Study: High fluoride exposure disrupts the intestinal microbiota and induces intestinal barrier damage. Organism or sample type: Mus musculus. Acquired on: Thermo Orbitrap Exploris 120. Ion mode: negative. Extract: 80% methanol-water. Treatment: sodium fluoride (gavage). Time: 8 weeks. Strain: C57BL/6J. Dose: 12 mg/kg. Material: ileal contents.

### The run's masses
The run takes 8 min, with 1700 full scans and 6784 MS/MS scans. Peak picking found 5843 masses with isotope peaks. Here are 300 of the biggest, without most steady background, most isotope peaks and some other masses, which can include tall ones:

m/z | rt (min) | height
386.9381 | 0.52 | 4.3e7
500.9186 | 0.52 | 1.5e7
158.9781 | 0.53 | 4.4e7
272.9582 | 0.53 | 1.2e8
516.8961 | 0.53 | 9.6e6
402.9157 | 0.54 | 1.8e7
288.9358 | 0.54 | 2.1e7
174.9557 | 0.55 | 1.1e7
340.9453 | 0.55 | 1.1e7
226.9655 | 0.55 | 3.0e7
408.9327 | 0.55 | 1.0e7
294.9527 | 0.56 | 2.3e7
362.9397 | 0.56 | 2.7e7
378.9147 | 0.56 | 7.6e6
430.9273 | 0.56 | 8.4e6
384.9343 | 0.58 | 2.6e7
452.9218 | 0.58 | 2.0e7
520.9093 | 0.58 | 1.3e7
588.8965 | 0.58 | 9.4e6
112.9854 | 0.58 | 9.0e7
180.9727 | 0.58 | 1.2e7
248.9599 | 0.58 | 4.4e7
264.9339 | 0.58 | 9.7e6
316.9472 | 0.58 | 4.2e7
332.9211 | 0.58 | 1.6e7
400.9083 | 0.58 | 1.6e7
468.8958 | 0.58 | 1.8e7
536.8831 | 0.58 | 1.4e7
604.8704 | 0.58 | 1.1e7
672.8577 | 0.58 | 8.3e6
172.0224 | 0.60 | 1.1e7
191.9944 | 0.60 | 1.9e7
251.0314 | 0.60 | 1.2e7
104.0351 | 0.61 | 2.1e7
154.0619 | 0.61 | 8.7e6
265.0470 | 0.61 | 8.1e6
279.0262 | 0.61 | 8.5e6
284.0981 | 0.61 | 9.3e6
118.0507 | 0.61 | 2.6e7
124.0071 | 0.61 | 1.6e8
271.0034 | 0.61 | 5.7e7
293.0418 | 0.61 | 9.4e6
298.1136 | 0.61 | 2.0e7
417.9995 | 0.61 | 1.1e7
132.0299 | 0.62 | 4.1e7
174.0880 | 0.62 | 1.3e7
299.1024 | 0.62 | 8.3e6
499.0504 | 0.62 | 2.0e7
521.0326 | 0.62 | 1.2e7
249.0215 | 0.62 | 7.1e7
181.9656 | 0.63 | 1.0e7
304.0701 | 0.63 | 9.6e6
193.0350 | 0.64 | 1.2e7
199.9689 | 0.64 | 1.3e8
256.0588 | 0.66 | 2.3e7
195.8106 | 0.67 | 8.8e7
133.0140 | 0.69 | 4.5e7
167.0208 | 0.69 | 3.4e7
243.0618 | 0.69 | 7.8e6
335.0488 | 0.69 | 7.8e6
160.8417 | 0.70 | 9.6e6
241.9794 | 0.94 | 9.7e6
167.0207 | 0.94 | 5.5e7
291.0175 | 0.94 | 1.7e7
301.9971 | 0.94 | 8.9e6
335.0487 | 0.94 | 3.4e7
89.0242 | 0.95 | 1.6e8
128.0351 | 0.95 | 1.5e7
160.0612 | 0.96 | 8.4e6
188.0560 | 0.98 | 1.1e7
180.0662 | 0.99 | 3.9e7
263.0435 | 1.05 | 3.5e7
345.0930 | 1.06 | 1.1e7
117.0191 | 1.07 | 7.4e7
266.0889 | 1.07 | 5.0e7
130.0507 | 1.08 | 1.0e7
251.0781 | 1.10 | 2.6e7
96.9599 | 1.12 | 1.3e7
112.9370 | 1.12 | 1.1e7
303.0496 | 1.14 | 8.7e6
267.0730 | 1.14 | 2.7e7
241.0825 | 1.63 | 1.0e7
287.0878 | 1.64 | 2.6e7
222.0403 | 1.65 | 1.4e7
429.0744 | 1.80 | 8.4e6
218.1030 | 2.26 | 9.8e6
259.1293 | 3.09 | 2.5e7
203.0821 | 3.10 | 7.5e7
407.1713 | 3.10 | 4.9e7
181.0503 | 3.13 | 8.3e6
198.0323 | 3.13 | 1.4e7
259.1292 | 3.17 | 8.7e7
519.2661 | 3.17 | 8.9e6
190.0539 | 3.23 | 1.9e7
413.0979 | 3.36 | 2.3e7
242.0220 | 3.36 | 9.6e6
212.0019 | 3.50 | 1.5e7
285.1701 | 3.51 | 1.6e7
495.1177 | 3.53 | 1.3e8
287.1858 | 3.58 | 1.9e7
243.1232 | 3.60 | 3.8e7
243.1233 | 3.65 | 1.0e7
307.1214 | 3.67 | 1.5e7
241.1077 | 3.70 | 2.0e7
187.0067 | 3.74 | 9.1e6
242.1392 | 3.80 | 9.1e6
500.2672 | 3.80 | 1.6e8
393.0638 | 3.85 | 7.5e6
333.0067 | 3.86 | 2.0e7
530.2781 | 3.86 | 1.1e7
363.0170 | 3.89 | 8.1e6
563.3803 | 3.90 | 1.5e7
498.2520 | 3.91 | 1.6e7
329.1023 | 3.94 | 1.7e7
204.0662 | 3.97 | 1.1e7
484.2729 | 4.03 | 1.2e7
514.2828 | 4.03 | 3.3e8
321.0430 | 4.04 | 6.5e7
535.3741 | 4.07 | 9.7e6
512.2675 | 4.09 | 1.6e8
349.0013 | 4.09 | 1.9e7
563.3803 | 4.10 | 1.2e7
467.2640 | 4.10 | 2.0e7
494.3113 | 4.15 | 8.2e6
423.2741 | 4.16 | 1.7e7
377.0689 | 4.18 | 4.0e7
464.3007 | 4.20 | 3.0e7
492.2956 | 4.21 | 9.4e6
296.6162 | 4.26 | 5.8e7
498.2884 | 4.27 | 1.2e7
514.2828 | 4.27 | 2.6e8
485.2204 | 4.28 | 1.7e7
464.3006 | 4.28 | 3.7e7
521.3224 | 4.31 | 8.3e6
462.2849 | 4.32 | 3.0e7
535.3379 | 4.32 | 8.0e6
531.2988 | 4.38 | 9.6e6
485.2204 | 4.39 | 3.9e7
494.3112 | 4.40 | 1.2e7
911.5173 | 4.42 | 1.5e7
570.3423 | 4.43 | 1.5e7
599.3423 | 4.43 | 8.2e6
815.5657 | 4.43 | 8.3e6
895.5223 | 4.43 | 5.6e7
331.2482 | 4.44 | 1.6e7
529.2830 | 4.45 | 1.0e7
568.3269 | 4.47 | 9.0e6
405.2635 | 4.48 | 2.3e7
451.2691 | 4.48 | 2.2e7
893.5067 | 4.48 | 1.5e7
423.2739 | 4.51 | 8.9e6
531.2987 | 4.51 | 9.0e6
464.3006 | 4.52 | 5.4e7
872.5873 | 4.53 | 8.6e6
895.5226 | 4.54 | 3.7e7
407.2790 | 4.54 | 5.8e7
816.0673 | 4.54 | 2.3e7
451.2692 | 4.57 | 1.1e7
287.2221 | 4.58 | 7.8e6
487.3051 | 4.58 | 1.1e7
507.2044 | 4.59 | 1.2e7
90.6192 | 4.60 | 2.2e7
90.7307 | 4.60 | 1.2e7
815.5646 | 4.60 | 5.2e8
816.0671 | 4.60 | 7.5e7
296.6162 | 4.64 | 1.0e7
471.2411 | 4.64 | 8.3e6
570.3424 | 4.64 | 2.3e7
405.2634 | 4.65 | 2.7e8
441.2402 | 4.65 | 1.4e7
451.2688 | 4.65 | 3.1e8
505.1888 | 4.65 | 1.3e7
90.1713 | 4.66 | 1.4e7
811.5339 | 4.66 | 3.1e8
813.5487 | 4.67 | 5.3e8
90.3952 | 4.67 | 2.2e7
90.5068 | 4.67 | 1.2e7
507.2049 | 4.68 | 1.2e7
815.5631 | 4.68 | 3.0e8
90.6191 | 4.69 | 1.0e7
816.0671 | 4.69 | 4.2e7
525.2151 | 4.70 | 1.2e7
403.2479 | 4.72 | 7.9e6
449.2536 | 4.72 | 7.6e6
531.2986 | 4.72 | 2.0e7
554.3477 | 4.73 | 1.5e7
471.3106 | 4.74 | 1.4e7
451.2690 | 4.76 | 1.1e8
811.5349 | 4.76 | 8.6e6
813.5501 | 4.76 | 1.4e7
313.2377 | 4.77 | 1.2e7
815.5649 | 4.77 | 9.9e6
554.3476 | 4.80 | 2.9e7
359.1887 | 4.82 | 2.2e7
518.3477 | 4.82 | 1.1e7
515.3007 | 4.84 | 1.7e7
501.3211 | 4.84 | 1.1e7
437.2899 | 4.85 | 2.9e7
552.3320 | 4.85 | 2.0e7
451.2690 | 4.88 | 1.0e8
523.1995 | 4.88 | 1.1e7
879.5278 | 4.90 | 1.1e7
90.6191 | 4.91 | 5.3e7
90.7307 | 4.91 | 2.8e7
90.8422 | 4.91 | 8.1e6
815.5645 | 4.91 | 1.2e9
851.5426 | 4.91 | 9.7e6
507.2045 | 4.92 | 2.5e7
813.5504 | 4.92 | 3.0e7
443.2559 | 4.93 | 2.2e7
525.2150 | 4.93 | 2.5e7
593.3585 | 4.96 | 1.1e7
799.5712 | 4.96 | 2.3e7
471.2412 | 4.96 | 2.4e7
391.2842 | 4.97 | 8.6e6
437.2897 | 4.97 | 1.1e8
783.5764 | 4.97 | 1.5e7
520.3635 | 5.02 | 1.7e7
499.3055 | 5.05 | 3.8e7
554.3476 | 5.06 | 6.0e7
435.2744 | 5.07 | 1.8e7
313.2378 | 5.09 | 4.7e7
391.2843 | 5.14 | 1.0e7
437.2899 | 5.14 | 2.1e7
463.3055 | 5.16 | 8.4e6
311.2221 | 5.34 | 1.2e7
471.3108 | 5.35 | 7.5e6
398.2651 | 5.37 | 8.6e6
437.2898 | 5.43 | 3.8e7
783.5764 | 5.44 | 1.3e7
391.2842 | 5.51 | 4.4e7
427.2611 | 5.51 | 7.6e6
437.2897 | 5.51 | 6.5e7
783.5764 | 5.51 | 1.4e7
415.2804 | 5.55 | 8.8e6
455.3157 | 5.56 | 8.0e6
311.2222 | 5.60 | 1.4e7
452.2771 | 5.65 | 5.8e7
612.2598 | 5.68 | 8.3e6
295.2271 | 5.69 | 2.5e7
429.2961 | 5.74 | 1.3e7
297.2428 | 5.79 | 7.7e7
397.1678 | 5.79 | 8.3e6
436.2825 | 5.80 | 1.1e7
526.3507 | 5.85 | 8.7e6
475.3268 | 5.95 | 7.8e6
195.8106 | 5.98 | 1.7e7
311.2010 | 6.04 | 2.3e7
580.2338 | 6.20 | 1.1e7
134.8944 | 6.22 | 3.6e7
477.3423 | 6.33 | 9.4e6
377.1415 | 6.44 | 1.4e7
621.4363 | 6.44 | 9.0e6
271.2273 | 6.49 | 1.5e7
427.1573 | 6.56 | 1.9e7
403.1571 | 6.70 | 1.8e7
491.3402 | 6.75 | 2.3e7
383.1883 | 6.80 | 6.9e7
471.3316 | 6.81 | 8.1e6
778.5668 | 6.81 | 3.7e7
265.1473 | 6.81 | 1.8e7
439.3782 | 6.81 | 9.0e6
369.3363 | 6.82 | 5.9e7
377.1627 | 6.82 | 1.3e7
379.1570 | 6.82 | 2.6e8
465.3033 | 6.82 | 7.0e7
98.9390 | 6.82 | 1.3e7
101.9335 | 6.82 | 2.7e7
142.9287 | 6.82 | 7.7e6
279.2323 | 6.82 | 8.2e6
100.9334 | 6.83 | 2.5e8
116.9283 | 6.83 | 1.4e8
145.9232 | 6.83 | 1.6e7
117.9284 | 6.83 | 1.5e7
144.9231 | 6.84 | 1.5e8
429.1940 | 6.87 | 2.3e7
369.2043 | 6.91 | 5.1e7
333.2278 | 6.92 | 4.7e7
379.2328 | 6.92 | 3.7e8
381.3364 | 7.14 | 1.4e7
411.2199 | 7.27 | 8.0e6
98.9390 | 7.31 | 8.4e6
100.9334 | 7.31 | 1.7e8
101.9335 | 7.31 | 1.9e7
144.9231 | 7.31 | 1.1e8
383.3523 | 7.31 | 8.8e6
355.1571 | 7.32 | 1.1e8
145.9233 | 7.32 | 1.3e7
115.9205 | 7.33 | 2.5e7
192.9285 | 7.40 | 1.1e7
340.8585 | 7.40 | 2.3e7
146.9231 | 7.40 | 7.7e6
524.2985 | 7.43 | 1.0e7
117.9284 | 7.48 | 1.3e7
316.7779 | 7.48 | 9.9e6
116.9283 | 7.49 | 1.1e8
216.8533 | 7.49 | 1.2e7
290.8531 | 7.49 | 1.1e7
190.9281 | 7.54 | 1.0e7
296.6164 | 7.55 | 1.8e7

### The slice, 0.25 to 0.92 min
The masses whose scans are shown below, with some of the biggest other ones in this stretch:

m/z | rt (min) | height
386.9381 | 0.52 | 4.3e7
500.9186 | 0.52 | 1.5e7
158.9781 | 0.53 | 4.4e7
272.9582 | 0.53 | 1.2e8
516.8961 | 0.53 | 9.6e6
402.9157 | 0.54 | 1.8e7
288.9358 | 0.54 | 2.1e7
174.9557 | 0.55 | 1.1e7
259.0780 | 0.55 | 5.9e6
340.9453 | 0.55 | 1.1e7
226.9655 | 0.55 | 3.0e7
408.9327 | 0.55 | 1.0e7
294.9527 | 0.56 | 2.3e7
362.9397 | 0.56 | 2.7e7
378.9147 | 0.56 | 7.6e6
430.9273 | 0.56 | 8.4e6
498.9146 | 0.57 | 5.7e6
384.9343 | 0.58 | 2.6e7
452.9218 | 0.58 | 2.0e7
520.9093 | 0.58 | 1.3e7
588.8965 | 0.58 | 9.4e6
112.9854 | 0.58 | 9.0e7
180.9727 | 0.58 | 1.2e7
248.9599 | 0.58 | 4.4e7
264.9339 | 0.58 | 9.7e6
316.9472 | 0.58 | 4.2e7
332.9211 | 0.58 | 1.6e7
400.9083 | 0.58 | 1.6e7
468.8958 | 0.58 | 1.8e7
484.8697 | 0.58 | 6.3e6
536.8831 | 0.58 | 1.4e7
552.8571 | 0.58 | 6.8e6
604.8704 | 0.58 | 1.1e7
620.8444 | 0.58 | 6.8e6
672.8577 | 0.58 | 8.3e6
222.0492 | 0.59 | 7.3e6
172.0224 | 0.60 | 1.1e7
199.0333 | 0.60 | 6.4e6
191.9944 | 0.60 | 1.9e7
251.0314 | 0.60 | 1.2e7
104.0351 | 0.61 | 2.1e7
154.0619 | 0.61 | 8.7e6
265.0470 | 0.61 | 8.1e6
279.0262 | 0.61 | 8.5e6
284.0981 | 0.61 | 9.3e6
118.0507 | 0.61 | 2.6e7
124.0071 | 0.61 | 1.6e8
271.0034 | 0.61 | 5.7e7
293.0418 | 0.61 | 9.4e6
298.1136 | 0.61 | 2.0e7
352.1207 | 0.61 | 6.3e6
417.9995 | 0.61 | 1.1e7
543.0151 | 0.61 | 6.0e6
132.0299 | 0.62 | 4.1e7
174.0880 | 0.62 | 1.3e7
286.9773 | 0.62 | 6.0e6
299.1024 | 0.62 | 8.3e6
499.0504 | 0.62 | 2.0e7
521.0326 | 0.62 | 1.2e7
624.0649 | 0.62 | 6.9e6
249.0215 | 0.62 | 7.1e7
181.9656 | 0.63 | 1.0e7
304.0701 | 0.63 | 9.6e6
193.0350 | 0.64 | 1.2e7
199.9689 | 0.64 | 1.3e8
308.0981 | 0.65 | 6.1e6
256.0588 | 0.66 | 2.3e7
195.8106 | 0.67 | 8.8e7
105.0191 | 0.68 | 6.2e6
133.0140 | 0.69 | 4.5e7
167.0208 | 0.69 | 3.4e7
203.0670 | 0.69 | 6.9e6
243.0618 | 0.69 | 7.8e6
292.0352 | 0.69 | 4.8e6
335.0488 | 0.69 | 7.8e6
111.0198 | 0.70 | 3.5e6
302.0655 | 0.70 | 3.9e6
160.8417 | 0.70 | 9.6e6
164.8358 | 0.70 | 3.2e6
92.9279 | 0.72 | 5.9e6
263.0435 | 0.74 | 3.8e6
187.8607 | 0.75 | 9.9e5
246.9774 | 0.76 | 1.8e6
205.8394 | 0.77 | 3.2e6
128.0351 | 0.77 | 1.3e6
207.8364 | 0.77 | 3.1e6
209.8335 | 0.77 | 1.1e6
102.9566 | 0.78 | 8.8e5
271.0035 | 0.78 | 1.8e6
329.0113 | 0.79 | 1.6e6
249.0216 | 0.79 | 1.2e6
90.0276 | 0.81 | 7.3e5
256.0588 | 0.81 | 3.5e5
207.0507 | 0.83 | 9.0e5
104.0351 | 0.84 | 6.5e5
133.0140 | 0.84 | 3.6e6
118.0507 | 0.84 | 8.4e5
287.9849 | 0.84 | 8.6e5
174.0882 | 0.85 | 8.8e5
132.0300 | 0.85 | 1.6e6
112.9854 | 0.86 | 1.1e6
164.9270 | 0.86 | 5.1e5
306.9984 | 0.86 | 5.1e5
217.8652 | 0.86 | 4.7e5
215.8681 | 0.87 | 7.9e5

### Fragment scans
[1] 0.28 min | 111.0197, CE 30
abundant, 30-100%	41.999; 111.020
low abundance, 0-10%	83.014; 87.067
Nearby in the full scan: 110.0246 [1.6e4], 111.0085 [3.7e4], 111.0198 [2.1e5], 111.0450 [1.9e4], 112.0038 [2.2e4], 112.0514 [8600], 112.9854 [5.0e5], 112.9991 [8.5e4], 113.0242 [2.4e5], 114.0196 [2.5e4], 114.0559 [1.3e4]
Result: Ion C4H3N2O2-, likely [M-H]- of C4H4N2O2; structure open.
Peak formulas, by exact mass: 111.020 C4H3N2O2- precursor | 41.999 CNO- (C3H3NO lost)

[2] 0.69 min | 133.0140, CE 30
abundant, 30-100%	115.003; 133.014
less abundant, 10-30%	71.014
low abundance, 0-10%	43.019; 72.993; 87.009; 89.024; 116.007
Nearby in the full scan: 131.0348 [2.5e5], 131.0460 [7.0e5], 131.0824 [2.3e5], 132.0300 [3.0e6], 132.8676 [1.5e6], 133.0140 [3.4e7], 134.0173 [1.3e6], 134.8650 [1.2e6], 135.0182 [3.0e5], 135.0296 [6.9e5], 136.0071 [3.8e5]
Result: Putatively Malic acid (C4H6O5, [M-H]-): O=C(O)CC(O)C(=O)O A positional isomer or stereoisomer could give the same spectrum.
Peak formulas, by exact mass: 133.014 C4H5O5- precursor | 115.003 C4H3O4- (H2O lost) | 89.024 C3H5O3- (CO2 lost) | 87.009 C3H3O3- (CH2O2 lost) | 72.993 C2HO3- (C2H4O2 lost) | 71.014 C3H3O2- (CH2O3 lost) | 43.019 C2H3O- (C2H2O4 lost)

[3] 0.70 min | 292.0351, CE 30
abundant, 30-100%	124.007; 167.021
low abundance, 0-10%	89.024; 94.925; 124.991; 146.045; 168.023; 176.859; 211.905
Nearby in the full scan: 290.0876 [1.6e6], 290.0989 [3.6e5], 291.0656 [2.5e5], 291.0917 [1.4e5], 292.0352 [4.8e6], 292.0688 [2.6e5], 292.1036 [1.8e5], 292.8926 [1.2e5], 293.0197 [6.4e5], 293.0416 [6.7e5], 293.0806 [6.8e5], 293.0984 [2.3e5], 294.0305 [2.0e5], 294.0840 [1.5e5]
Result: Composition C8H16Cl2NO6-; not identified further. This ion alone may not settle the call.

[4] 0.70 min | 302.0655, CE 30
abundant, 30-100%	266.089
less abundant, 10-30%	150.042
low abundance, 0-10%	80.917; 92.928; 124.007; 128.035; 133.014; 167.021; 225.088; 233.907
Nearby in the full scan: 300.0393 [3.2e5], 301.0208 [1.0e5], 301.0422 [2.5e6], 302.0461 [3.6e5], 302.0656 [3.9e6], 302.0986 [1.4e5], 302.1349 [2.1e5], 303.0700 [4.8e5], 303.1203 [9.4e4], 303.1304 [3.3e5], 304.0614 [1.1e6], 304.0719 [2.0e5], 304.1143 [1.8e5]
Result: Composition C10H13ClN5O4-; not identified further. Class: Purine nucleosides.
Peak formulas, by exact mass: 266.089 C10H12N5O4- (HCl lost) | 150.042 C5H4N5O- (C5H9ClO3 lost)

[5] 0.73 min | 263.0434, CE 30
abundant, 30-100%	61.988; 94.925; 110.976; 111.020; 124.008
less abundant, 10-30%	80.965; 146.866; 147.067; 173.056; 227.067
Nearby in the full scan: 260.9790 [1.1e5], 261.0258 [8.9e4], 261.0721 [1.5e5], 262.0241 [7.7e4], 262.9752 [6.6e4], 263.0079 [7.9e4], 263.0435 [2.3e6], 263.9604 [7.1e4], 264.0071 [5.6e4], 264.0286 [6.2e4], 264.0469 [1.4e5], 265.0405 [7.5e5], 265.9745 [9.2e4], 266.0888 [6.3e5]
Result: Composition C9H12ClN2O5-; not identified further.
Peak formulas, by exact mass: 227.067 C9H11N2O5- (HCl lost) | 173.056 C6H9N2O4- (C3H3ClO lost) | 124.008 C7H5Cl-• | 111.020 C4H3N2O2- (C5H9ClO3 lost) | 110.976 C4ClN2- (C5H12O5 lost)

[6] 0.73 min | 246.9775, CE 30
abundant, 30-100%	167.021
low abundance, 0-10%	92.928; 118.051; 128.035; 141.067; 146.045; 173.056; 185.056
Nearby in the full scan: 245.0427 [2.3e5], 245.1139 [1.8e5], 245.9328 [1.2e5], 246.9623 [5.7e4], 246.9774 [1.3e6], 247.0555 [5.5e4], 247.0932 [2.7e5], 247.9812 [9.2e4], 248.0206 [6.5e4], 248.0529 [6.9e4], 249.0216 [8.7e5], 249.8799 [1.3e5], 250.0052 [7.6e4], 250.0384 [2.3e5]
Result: Composition C5H3N4O6S-; not identified further.
Peak formulas, by exact mass: 167.021 C5H3N4O3- (SO3 lost)

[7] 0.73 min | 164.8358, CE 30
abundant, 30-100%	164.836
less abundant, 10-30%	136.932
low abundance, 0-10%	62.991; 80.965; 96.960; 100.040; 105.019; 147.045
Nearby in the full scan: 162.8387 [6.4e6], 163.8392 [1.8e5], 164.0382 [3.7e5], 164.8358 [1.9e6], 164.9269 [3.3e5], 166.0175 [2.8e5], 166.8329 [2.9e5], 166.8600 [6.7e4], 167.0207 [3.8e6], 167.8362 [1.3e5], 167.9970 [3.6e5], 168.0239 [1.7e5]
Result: No formula scored well. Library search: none.

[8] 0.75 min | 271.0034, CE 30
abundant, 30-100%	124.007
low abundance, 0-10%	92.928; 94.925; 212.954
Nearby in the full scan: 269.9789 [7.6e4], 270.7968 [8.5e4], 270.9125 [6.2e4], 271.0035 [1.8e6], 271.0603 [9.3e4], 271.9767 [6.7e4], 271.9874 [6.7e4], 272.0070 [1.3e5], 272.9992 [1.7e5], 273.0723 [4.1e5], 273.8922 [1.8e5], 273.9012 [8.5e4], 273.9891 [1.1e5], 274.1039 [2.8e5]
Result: Tentative composition C4H12N2NaO6S2-. This ion alone may not settle the call.
Peak formulas, by exact mass: 124.007 C2H6NO3S- (C2H6NNaO3S lost)

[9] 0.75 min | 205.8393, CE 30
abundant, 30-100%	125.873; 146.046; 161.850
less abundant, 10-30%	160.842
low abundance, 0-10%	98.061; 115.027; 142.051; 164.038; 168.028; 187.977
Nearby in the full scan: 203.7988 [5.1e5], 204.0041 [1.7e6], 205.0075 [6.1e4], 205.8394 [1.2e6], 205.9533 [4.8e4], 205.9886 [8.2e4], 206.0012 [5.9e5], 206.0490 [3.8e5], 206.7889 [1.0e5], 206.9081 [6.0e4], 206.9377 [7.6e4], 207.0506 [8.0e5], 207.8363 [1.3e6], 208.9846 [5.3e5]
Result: Likely inorganic or metal-containing ion.

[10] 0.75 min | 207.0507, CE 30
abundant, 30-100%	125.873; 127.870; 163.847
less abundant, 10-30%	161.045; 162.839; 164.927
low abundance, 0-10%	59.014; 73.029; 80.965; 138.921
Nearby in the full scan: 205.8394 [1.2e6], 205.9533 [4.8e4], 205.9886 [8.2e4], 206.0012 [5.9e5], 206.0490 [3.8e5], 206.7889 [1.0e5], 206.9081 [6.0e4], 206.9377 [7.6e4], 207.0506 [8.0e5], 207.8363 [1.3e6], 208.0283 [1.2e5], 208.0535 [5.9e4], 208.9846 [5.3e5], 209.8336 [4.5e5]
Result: Tentative composition C7H11O7-. Some main peaks are unassigned, so the spectrum may be mixed. The spectrum may be mixed.

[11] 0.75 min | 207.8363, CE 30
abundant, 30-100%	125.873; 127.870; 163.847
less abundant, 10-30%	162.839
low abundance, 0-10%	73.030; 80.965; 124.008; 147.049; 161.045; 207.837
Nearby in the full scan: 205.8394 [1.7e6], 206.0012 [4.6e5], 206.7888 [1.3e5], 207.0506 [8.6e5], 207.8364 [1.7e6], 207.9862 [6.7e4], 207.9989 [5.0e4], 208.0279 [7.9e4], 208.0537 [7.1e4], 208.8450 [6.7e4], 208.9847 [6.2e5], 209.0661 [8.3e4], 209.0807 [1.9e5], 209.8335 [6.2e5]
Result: Likely inorganic or metal-containing ion.

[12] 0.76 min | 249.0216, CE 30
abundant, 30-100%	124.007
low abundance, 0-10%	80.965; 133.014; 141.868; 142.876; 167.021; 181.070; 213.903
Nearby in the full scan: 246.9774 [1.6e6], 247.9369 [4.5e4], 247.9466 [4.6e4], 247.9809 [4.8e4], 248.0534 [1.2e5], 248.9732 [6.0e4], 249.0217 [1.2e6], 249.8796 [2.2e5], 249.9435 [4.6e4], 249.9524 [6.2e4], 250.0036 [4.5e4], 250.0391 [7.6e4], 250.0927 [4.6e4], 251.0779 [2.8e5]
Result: Tentative composition C4H13N2O6S2-.
Peak formulas, by exact mass: 124.007 C2H6NO3S- (C2H7NO3S lost)

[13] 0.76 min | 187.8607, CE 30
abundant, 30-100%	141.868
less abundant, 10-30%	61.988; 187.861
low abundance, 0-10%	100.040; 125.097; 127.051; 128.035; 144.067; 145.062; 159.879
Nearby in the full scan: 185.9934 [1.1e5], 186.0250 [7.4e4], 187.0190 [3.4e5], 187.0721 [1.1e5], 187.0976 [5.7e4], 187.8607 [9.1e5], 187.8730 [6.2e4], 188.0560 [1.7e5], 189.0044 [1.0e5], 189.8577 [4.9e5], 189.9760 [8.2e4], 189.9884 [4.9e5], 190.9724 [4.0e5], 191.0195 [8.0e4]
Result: Likely inorganic or metal-containing ion.

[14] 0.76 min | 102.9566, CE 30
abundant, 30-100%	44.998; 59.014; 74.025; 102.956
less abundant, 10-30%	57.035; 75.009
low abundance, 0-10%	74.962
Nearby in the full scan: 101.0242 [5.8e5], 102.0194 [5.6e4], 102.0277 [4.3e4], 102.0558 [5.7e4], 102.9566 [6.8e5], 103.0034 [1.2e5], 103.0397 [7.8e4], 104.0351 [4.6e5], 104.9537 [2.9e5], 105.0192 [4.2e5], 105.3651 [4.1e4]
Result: No formula scored well. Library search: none.

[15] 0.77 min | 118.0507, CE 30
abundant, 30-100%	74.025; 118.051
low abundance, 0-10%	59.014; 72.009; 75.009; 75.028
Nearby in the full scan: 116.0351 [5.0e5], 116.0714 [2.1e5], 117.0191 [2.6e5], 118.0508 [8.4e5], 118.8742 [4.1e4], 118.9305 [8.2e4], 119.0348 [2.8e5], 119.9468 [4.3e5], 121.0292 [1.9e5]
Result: [M-H]- of C4H9NO3; best candidate, uncertain: threonine, CC(O)C(N)C(=O)O.
Chance of each structure for C4H9NO3 [M-H]-: threonine, CC(O)C(N)C(=O)O (0.70) | something else (0.30)
Peak formulas, by exact mass: 118.051 C4H8NO3- precursor | 74.025 C2H4NO2- (C2H4O lost) | 59.014 C2H3O2- (C2H5NO lost)

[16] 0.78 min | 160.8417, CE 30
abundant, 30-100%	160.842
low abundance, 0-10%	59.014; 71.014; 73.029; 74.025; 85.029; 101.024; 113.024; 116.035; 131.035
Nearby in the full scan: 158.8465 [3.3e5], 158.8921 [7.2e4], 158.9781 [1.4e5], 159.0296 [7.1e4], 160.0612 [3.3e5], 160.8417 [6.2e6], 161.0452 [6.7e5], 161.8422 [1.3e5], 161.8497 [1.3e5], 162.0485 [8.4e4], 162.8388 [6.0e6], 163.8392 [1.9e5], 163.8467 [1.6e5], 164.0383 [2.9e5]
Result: No formula scored well. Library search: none.

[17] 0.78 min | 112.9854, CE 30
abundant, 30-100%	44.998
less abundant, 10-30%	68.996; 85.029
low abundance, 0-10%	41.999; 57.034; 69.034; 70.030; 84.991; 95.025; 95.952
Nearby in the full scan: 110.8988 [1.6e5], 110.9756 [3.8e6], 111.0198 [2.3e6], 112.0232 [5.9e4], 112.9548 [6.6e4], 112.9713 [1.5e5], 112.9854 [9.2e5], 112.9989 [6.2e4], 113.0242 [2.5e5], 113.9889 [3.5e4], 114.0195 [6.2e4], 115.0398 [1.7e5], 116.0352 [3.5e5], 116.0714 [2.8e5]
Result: Ion C2F3O2-, likely [M-H]- of C2HF3O2; structure open. Some main peaks are unassigned, so the spectrum may be mixed.

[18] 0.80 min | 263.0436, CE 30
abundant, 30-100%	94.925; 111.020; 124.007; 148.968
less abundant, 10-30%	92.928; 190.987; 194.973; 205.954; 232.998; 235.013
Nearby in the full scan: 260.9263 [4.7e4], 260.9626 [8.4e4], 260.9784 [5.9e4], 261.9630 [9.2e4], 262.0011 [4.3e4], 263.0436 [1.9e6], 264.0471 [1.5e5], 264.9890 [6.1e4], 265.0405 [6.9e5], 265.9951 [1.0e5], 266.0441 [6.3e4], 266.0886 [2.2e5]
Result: Tentative composition C9H12ClN2O5-.

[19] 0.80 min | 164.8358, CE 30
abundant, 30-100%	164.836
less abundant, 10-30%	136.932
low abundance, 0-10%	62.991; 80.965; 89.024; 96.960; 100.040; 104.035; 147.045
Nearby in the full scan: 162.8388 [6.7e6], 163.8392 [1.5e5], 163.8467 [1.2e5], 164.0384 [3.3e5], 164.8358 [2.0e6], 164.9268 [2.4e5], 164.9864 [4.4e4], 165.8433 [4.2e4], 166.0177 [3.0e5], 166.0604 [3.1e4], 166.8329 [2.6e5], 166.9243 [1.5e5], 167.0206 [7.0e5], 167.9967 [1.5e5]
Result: No formula scored well. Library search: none.

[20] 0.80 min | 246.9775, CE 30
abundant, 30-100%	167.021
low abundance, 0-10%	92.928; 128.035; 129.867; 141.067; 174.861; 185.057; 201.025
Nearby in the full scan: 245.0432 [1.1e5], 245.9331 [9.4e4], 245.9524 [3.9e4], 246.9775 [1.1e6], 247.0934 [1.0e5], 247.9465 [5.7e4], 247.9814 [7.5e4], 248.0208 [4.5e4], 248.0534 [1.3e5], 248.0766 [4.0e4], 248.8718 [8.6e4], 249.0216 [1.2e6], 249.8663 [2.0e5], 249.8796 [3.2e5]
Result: Composition C5H3N4O6S-; not identified further.
Peak formulas, by exact mass: 167.021 C5H3N4O3- (SO3 lost)

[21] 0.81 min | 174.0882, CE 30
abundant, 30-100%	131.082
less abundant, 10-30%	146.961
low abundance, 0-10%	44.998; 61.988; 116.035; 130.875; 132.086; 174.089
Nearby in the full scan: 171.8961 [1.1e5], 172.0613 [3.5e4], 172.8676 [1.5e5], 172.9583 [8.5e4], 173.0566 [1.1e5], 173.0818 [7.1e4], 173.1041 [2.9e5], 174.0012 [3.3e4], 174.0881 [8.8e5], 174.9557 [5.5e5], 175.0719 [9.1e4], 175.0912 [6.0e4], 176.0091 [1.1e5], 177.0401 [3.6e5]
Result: [M-H]- of C6H13N3O3; best candidate, uncertain: Citrulline, NC(=O)NCCCC(N)C(=O)O.
Chance of each structure for C6H13N3O3 [M-H]-: Citrulline, NC(=O)NCCCC(N)C(=O)O (0.52) | something else (0.48)
Peak formulas, by exact mass: 174.089 C6H12N3O3- precursor | 131.082 C5H11N2O2- (HNCO lost)

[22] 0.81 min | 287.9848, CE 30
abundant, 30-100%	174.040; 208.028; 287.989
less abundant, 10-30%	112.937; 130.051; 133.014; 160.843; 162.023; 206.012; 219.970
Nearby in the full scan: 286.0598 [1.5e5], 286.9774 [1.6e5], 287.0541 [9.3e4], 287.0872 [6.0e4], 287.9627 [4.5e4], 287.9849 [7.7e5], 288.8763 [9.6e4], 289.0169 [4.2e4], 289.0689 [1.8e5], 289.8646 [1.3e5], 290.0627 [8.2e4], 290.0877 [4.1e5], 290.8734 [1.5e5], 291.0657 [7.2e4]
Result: Tentative composition C6H10NO8S2-.
Peak formulas, by exact mass: 208.028 C6H10NO5S- (SO3 lost) | 206.012 C6H8NO5S- (H2O3S lost) | 174.040 C6H8NO5- (H2O3S2 lost) | 162.023 C5H8NO3S- (CH2O5S lost) | 130.051 C5H8NO3- (CH2O5S2 lost) | 112.937 HO3S2- (C6H9NO5 lost)

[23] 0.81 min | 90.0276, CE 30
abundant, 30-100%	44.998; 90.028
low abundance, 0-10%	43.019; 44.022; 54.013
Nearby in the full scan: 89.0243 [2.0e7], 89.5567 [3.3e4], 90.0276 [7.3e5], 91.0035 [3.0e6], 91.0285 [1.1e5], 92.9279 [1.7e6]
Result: Composition C3H5O3-; not identified further. The selected precursor is its M+1 isotope peak.

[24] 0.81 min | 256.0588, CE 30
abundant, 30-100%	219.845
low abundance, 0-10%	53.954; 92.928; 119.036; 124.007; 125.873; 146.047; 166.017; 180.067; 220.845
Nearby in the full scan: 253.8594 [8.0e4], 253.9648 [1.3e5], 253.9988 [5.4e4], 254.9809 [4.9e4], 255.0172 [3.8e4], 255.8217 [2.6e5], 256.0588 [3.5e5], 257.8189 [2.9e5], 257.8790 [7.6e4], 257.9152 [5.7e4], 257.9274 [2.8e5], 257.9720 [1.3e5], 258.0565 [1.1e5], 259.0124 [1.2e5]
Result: Composition C8H15ClNO6-; not identified further. A better scan would help confirm this. Some main peaks are unassigned, so the spectrum may be mixed.

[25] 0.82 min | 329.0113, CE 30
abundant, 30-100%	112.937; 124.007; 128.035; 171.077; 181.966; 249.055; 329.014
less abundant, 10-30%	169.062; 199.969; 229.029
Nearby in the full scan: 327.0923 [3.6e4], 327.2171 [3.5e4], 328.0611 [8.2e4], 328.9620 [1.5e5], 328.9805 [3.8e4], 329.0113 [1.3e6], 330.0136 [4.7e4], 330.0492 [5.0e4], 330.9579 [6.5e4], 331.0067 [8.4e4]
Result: Ion C8H13N2O8S2-, likely [M-H]- of C8H14N2O8S2; structure open.
Chance of each structure for C8H14N2O8S2 [M-H]-: NC(CCC(=O)NC(CSS(=O)(=O)O)C(=O)O)C(=O)O (in silico) (0.22) | NC(CSS(=O)(=O)O)C(=O)NC(CCC(=O)O)C(=O)O (0.03) | something else (0.75)
Peak formulas, by exact mass: 329.014 C8H13N2O8S2- precursor | 249.055 C8H13N2O5S- (SO3 lost) | 229.029 C8H9N2O4S- | 199.969 C3H6NO5S2- (C5H7NO3 lost) | 171.077 C7H11N2O3- (CH2O5S2 lost) | 169.062 C7H9N2O3- (CH4O5S2 lost) | 128.035 C5H6NO3- | 124.007 C2H6NO3S- | 112.937 HO3S2-

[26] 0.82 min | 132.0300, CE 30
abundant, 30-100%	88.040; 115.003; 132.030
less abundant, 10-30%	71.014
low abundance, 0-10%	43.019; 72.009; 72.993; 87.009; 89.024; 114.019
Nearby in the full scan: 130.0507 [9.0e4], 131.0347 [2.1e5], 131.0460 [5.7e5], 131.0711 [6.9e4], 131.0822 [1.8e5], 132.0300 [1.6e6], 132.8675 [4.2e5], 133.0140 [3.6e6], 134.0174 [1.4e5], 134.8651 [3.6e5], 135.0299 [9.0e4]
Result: Aspartic acid, NC(CC(=O)O)C(=O)O; C4H7NO4, [M-H]-. No standard was run.
Chance of each structure for C4H7NO4 [M-H]-: Aspartic acid, NC(CC(=O)O)C(=O)O (0.95) | something else (0.05)
Peak formulas, by exact mass: 132.030 C4H6NO4- precursor | 115.003 C4H3O4- (NH3 lost) | 114.019 C4H4NO3- (H2O lost) | 89.024 C3H5O3- (HNCO lost) | 88.040 C3H6NO2- (CO2 lost) | 72.993 C2HO3- (C2H5NO lost) | 71.014 C3H3O2- (CH3NO2 lost)

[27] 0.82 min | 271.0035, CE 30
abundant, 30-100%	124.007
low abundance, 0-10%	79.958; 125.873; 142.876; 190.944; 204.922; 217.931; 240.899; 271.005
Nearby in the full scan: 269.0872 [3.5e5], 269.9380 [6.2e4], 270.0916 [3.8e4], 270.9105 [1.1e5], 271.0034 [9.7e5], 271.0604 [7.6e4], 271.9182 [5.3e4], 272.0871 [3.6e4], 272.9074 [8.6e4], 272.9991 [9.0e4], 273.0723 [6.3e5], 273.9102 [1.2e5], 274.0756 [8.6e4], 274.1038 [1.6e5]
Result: Tentative composition C4H12N2NaO6S2-. This ion alone may not settle the call.
Peak formulas, by exact mass: 271.005 C4H12N2NaO6S2- precursor | 124.007 C2H6NO3S- (C2H6NNaO3S lost)

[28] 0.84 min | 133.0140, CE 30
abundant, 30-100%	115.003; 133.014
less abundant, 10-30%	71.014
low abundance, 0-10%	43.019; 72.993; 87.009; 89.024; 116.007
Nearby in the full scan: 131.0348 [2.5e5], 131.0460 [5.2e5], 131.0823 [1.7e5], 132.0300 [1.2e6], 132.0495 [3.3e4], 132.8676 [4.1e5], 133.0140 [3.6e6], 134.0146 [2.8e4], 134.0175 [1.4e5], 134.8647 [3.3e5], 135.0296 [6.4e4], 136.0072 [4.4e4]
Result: Putatively Malic acid (C4H6O5, [M-H]-): O=C(O)CC(O)C(=O)O.
Peak formulas, by exact mass: 133.014 C4H5O5- precursor | 115.003 C4H3O4- (H2O lost) | 89.024 C3H5O3- (CO2 lost) | 87.009 C3H3O3- (CH2O2 lost) | 72.993 C2HO3- (C2H4O2 lost) | 71.014 C3H3O2- (CH2O3 lost) | 43.019 C2H3O- (C2H2O4 lost)

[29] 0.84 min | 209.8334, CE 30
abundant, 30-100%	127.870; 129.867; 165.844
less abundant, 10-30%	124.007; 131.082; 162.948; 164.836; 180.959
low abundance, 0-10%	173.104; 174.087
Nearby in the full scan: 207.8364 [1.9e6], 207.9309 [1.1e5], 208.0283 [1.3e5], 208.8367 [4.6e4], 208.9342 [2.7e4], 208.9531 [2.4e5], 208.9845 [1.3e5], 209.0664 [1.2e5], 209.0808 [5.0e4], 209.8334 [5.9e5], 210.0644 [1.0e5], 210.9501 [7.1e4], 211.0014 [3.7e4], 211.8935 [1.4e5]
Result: Likely inorganic or metal-containing ion.

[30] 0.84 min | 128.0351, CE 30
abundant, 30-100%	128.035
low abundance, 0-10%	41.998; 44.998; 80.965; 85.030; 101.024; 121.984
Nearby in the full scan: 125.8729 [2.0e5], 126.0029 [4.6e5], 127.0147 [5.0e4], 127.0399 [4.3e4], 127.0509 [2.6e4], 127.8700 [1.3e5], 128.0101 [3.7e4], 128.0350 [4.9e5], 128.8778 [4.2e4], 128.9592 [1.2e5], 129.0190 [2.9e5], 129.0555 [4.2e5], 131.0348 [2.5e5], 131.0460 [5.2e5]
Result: Elutes with scan 25, which has this ion among its fragments, so it may be a piece broken off in the ion source. Without that clue: Composition C5H6NO3-; not identified further.
Peak formulas, by exact mass: 128.035 C5H6NO3- precursor | 101.024 C4H5O3- (HCN lost) | 85.030 C4H5O2- (HNCO lost) | 44.998 CHO2- (C4H5NO lost) | 41.998 CNO- (C4H6O2 lost)

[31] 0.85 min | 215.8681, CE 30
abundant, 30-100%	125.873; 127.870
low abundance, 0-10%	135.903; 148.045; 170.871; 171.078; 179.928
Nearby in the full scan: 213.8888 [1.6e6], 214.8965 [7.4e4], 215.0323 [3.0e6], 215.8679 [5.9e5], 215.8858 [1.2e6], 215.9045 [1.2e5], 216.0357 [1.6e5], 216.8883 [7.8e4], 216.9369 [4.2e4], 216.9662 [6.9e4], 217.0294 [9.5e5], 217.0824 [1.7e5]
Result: Likely inorganic or metal-containing ion. The spectrum may be mixed.

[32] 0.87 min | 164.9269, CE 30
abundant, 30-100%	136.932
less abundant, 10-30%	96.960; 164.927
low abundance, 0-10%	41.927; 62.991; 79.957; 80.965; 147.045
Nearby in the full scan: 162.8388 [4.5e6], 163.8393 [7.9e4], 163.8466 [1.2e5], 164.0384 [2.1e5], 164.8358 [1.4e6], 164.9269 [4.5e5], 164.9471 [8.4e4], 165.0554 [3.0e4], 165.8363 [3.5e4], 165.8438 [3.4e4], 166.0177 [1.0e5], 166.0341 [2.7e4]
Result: Likely inorganic or metal-containing ion. The spectrum may be mixed.

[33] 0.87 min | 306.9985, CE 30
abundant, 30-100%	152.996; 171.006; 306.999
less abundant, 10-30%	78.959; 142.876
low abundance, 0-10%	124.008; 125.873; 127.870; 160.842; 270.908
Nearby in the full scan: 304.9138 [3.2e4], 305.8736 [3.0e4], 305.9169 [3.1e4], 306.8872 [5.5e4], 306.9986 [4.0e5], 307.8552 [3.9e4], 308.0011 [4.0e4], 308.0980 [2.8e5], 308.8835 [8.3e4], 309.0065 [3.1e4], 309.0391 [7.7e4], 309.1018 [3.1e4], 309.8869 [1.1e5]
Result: Tentative composition C7H7N4O8S-. This ion alone may not settle the call.

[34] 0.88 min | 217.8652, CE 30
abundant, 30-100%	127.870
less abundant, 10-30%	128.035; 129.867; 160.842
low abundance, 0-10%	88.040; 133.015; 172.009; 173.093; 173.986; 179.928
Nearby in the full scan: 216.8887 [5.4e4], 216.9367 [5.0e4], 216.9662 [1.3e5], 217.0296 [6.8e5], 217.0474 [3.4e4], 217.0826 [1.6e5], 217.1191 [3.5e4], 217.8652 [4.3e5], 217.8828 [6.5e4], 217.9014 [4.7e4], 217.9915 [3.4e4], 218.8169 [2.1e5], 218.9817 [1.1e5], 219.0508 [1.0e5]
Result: Likely inorganic or metal-containing ion.

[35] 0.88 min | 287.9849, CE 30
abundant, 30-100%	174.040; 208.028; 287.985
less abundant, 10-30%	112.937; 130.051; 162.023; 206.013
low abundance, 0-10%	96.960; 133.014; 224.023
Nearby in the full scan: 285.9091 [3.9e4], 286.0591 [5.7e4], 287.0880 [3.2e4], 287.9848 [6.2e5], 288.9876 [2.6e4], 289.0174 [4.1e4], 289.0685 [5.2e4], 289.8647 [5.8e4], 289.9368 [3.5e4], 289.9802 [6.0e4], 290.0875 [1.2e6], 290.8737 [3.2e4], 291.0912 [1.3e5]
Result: Tentative composition C6H10NO8S2-.
Peak formulas, by exact mass: 287.985 C6H10NO8S2- precursor | 224.023 C6H10NO6S- (O2S lost) | 208.028 C6H10NO5S- (SO3 lost) | 206.013 C6H8NO5S- (H2O3S lost) | 174.040 C6H8NO5- (H2O3S2 lost) | 162.023 C5H8NO3S- (CH2O5S lost) | 130.051 C5H8NO3- (CH2O5S2 lost) | 112.937 HO3S2- (C6H9NO5 lost) | 96.960 HO4S- (C6H9NO4S lost)

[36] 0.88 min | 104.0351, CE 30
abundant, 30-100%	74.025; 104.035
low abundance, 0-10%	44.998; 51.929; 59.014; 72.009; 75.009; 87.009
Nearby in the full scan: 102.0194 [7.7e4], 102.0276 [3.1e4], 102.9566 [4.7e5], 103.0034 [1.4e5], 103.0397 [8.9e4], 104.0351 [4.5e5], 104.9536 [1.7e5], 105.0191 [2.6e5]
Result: Composition C3H6NO3-; not identified further.
Peak formulas, by exact mass: 104.035 C3H6NO3- precursor | 87.009 C3H3O3- (NH3 lost) | 75.009 C2H3O3- (CH3N lost) | 74.025 C2H4NO2- (CH2O lost)

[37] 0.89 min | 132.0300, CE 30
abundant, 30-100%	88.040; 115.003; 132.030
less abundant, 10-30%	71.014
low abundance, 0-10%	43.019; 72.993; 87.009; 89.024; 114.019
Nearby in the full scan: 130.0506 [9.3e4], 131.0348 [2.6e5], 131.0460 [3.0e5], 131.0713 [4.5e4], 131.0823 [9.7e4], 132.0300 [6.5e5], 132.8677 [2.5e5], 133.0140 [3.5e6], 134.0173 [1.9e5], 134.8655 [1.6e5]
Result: Aspartic acid, NC(CC(=O)O)C(=O)O; C4H7NO4, [M-H]-. No standard was run.
Chance of each structure for C4H7NO4 [M-H]-: Aspartic acid, NC(CC(=O)O)C(=O)O (0.95) | something else (0.05)
Peak formulas, by exact mass: 132.030 C4H6NO4- precursor | 115.003 C4H3O4- (NH3 lost) | 89.024 C3H5O3- (HNCO lost) | 88.040 C3H6NO2- (CO2 lost) | 72.993 C2HO3- (C2H5NO lost) | 71.014 C3H3O2- (CH3NO2 lost)

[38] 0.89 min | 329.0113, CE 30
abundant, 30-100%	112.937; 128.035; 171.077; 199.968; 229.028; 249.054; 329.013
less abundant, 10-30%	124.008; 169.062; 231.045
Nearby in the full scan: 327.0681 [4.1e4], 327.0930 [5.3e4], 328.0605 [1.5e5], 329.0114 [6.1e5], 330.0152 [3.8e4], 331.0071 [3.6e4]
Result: Ion C8H13N2O8S2-, likely [M-H]- of C8H14N2O8S2; structure open.
Chance of each structure for C8H14N2O8S2 [M-H]-: NC(CCC(=O)NC(CSS(=O)(=O)O)C(=O)O)C(=O)O (in silico) (0.22) | NC(CSS(=O)(=O)O)C(=O)NC(CCC(=O)O)C(=O)O (0.03) | something else (0.75)
Peak formulas, by exact mass: 329.013 C8H13N2O8S2- precursor | 249.054 C8H13N2O5S- (SO3 lost) | 231.045 C8H11N2O4S- (H2O4S lost) | 229.028 C8H9N2O4S- | 199.968 C3H6NO5S2- (C5H7NO3 lost) | 171.077 C7H11N2O3- (CH2O5S2 lost) | 169.062 C7H9N2O3- (CH4O5S2 lost) | 128.035 C5H6NO3- | 124.008 C2H6NO3S- | 112.937 HO3S2-

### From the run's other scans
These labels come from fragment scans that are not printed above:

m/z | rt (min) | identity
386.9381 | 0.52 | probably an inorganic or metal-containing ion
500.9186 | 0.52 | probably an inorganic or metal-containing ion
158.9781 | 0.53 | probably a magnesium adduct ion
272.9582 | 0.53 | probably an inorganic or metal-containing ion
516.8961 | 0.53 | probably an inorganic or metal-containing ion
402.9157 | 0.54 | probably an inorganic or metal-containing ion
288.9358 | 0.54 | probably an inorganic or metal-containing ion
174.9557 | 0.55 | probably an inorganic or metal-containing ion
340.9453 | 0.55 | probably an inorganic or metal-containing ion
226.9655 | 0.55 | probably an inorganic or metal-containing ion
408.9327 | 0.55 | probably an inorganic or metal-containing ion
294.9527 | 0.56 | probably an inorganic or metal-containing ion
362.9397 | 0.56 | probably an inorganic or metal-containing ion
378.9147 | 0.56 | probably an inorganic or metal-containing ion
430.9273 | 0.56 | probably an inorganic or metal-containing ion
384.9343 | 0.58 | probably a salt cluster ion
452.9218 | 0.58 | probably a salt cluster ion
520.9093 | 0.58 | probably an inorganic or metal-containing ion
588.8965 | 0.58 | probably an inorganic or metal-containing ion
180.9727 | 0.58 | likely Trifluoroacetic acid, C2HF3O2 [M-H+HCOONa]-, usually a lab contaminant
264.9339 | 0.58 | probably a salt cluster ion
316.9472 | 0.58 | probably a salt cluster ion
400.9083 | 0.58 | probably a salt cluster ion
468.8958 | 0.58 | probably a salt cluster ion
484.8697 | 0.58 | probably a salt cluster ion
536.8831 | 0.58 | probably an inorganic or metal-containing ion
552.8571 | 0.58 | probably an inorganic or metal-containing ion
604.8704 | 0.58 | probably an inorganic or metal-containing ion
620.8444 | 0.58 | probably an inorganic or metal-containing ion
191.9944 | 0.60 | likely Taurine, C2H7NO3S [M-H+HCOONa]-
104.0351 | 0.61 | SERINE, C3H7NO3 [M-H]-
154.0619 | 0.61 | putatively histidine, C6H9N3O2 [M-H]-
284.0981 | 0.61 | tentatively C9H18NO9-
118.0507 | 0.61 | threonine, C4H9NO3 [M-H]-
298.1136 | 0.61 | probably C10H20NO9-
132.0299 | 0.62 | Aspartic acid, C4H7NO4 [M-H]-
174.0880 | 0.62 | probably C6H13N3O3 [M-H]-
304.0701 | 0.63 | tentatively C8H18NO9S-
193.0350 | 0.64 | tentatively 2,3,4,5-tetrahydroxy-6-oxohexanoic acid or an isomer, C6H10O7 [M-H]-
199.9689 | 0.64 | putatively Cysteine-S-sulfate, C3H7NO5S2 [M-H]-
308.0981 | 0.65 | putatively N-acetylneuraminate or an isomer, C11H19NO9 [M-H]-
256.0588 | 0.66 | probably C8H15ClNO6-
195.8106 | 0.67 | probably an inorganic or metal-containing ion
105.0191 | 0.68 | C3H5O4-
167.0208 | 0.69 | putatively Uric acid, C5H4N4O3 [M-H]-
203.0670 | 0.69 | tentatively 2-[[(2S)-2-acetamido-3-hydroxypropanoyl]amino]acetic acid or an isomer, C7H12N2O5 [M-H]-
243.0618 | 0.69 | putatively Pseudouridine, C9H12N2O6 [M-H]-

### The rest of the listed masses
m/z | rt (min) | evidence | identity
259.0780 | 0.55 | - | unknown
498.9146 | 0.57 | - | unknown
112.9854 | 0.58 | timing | probably [M-H]- of the molecule that gives 180.9727 (likely Trifluoroacetic acid), usually a lab contaminant
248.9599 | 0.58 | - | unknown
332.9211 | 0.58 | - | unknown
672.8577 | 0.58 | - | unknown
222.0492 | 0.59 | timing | probably [M-H+HCOONa]- of the molecule that gives 154.0619 (putatively histidine)
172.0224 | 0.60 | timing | probably [M-H+HCOONa]- of the molecule that gives 104.0351 (SERINE)
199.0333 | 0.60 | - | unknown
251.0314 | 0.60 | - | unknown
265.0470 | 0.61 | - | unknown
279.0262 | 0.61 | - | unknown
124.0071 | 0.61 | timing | probably [M-H]- of the molecule that gives 191.9944 (likely Taurine)
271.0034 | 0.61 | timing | probably [2M+Na-2H]- of the molecule that gives 191.9944 (likely Taurine)
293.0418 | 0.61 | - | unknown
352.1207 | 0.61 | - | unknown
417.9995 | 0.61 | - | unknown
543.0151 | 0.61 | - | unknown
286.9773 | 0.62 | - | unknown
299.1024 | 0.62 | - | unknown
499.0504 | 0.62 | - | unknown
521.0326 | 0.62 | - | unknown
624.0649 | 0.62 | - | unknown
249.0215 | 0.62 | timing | probably [2M-H]- of the molecule that gives 191.9944 (likely Taurine)
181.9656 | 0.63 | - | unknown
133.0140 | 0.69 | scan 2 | putatively Malic acid, C4H6O5 [M-H]-
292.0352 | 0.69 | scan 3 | probably C8H16Cl2NO6-
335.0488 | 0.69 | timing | probably [2M-H]- of the molecule that gives 167.0208 (putatively Uric acid)
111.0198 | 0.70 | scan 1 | probably C4H4N2O2 [M-H]-
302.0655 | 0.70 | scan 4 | C10H13ClN5O4-
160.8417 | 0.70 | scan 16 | unknown
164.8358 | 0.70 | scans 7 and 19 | unknown
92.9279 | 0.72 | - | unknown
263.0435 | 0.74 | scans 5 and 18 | C9H12ClN2O5-
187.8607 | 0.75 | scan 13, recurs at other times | probably an inorganic or metal-containing ion (perhaps background, or a peak's tail)
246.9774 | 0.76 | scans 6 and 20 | C5H3N4O6S-
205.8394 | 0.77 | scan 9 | probably an inorganic or metal-containing ion
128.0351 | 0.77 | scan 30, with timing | C5H6NO3-, probably an in-source fragment of the molecule that gives 329.0113 (C8H14N2O8S2)
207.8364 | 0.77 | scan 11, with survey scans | probably an isotope peak of 205.8394
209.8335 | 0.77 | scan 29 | probably an inorganic or metal-containing ion
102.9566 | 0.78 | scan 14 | unknown
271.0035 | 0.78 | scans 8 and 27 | tentatively C4H12N2NaO6S2-
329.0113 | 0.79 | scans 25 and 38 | probably C8H14N2O8S2 [M-H]-
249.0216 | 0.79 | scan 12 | tentatively C4H13N2O6S2-
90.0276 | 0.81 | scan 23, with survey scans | probably an isotope peak of 89.0243
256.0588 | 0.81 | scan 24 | probably C8H15ClNO6- (the spectrum may be mixed)
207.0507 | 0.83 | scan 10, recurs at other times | tentatively C7H11O7- (the spectrum may be mixed) (perhaps background, or a peak's tail)
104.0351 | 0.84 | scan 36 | C3H6NO3-
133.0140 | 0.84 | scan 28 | putatively Malic acid, C4H6O5 [M-H]-
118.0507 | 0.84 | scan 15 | tentatively threonine, C4H9NO3 [M-H]-
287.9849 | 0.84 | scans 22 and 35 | tentatively C6H10NO8S2-
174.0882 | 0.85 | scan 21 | tentatively Citrulline, C6H13N3O3 [M-H]-
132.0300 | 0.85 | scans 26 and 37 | Aspartic acid, C4H7NO4 [M-H]-
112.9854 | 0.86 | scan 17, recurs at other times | probably C2HF3O2 [M-H]- (the spectrum may be mixed) (perhaps background, or a peak's tail)
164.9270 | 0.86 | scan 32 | probably an inorganic or metal-containing ion
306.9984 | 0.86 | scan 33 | tentatively C7H7N4O8S-
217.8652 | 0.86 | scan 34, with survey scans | probably an isotope peak of 215.8681
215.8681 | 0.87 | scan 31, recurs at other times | probably an inorganic or metal-containing ion (perhaps background, or a peak's tail)

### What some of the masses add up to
- At 0.58 min, 2 masses probably come from one molecule, likely Trifluoroacetic acid (C2HF3O2), usually a lab contaminant: 180.9727 [M-H+HCOONa]- and 112.9854 [M-H]-.
- At 0.60 min, 4 masses probably come from one molecule, likely Taurine (C2H7NO3S): 191.9944 [M-H+HCOONa]-, 124.0071 [M-H]-, 249.0215 [2M-H]- and 271.0034 [2M+Na-2H]-.
- At 0.61 min, 2 masses probably come from one molecule, SERINE (C3H7NO3): 104.0351 [M-H]- and 172.0224 [M-H+HCOONa]-.
- At 0.61 min, 2 masses probably come from one molecule, putatively histidine (C6H9N3O2): 154.0619 [M-H]- and 222.0492 [M-H+HCOONa]-.
- At 0.69 min, 2 masses probably come from one molecule, putatively Uric acid (C5H4N4O3): 167.0208 [M-H]- and 335.0488 [2M-H]-.
- At 0.79 min, 2 masses probably come from one molecule, C8H14N2O8S2: 329.0113 [M-H]- and 128.0351 fragment.